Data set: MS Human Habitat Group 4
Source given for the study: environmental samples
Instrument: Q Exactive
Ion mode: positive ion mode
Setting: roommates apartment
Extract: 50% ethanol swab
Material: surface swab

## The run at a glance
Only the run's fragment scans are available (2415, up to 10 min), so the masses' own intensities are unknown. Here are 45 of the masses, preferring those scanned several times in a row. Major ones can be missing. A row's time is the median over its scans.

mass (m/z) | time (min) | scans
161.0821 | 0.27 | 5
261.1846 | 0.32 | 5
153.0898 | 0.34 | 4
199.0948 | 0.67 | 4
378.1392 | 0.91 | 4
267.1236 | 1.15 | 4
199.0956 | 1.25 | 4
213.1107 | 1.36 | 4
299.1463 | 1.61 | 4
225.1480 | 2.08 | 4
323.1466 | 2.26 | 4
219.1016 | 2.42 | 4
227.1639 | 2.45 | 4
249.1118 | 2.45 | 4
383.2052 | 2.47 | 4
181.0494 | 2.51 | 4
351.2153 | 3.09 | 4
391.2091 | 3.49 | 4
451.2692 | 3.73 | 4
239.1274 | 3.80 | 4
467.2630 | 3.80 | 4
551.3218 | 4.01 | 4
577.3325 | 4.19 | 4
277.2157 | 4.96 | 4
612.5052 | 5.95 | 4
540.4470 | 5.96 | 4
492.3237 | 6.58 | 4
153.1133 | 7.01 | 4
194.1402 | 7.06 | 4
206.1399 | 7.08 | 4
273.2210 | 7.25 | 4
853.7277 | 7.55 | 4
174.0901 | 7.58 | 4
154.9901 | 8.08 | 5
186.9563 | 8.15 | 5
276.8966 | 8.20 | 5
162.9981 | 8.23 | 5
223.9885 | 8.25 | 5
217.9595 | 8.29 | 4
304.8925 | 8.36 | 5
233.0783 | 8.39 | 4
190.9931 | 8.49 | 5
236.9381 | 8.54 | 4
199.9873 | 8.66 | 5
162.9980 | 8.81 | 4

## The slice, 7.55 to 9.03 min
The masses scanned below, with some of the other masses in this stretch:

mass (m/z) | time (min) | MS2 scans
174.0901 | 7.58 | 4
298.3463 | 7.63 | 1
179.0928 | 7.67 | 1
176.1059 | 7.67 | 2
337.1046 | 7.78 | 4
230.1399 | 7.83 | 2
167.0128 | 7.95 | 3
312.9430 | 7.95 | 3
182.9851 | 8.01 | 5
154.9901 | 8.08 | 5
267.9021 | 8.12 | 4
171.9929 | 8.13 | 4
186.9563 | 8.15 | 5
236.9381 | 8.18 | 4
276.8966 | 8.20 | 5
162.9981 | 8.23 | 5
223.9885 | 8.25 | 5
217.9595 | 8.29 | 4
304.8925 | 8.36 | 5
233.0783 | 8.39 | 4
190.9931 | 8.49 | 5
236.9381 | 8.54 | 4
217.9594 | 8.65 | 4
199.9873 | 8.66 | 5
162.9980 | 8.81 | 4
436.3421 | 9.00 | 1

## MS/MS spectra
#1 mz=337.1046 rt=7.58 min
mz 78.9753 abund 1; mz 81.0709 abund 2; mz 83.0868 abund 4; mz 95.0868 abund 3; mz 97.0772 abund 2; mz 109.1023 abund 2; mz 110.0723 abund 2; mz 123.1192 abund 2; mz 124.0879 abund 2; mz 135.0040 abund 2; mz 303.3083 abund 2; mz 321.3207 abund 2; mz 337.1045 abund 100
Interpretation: Tentative composition C18H18NaO5+. This scan alone may not settle the call.

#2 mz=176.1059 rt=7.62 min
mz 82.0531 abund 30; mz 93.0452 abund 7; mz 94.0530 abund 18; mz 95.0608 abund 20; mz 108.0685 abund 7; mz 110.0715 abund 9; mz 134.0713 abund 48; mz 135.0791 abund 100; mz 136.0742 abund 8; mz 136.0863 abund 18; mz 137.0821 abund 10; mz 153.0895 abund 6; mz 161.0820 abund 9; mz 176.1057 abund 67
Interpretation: By mass alone: 161.0820 C8H9N4+, 137.0821 C6H9N4+, 134.0713 C7H8N3+, 110.0715 C5H8N3+. No formula scored well. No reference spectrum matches.

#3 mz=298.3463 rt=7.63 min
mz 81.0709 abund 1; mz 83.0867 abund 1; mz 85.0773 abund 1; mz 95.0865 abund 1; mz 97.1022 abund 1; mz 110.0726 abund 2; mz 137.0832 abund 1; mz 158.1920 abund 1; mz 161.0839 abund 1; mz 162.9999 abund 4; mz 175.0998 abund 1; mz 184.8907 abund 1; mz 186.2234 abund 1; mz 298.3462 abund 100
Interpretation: Tentative composition C20H44N+.

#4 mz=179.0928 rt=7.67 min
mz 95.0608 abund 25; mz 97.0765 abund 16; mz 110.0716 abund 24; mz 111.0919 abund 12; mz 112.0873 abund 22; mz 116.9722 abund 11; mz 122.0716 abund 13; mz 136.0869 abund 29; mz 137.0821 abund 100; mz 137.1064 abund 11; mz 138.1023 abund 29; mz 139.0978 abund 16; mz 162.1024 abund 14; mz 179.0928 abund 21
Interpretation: C8H11N4O+; most likely C8H10N4O as [M+H]+. No structure assigned.
Fragment ions:
  m/z 179.0928 C8H11N4O+ precursor
  m/z 137.0821 C6H9N4+
  m/z 136.0869 C7H10N3+
  m/z 122.0716 C6H8N3+
  m/z 112.0873 C5H10N3+
  m/z 111.0919 C6H11N2+
  m/z 110.0716 C5H8N3+
  m/z 97.0765 C5H9N2+
  m/z 95.0608 C5H7N2+

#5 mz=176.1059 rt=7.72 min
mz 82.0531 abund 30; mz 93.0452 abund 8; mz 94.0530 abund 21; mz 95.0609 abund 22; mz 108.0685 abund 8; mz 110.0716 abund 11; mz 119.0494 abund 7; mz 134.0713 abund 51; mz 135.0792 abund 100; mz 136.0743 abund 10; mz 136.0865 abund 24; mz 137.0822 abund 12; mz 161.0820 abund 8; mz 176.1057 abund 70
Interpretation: By mass alone: 161.0820 C8H9N4+, 137.0822 C6H9N4+, 136.0865 C7H10N3+, 134.0713 C7H8N3+, 110.0716 C5H8N3+. No formula scored well. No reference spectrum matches.

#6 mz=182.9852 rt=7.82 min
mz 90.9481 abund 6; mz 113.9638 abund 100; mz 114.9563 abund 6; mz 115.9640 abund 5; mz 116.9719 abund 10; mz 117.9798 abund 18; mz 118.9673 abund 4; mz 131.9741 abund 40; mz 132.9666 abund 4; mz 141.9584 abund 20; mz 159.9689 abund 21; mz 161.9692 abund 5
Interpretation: Likely inorganic or metal-containing ion.

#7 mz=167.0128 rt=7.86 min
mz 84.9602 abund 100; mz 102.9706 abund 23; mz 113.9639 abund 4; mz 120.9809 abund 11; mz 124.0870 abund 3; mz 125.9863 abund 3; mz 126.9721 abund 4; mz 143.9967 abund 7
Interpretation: Likely inorganic or metal-containing ion.

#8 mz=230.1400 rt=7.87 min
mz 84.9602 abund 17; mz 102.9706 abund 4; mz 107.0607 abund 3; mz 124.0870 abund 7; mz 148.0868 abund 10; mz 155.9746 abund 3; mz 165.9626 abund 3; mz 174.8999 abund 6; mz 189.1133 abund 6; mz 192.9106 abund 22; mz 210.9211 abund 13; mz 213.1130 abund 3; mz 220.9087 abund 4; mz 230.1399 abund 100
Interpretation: Tentative composition C12H16N5+.

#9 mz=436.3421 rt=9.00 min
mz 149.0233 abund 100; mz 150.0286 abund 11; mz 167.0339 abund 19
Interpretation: C26H46NO4+; most likely C26H42O4 as [M+NH4]+. No structure assigned.
Fragment ions:
  m/z 167.0339 C8H7O4+
  m/z 149.0233 C8H5O3+
Chance of each structure for C26H42O4 [M+NH4]+:
  Dinonyl phthalate, CCCCCCCCCOC(=O)c1ccccc1C(=O)OCCCCCCCCC, p=10%
  dinonan-2-yl benzene-1,3-dicarboxylate, CCCCCCCC(C)OC(=O)c1cccc(C(=O)OC(C)CCCCCCC)c1, p=3%
  Di(2,6-dimethyl-4-heptyl) phthalate, CC(C)CC(CC(C)C)OC(=O)c1ccccc1C(=O)OC(CC(C)C)CC(C)C, p=3%
  something else, p=84%

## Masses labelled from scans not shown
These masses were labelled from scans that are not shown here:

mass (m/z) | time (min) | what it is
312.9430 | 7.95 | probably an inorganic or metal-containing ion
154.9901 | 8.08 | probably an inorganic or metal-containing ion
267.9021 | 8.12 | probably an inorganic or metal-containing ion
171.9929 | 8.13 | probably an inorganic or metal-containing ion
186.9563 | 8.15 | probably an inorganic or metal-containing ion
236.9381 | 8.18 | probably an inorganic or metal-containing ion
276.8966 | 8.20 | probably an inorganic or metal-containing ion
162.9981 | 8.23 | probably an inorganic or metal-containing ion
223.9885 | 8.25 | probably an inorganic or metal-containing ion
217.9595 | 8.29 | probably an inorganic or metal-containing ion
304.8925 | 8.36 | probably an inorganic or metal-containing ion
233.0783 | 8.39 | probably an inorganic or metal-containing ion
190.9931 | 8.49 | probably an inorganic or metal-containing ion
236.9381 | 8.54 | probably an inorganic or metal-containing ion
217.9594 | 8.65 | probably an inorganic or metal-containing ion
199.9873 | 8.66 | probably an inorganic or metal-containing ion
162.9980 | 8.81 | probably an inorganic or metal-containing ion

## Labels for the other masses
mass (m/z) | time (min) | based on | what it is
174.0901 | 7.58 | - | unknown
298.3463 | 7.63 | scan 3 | tentatively C20H44N+
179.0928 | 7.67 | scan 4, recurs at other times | probably C8H10N4O [M+H]+ (perhaps background, or a peak's tail)
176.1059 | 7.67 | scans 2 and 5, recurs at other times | unknown (perhaps background, or a peak's tail)
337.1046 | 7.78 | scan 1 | tentatively C18H18NaO5+
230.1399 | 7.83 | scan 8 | tentatively C12H16N5+
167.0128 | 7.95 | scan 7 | probably an inorganic or metal-containing ion
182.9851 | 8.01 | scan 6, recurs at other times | probably an inorganic or metal-containing ion (perhaps background, or a peak's tail)
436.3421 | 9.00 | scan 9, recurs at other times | probably C26H42O4 [M+NH4]+ (perhaps background, or a peak's tail)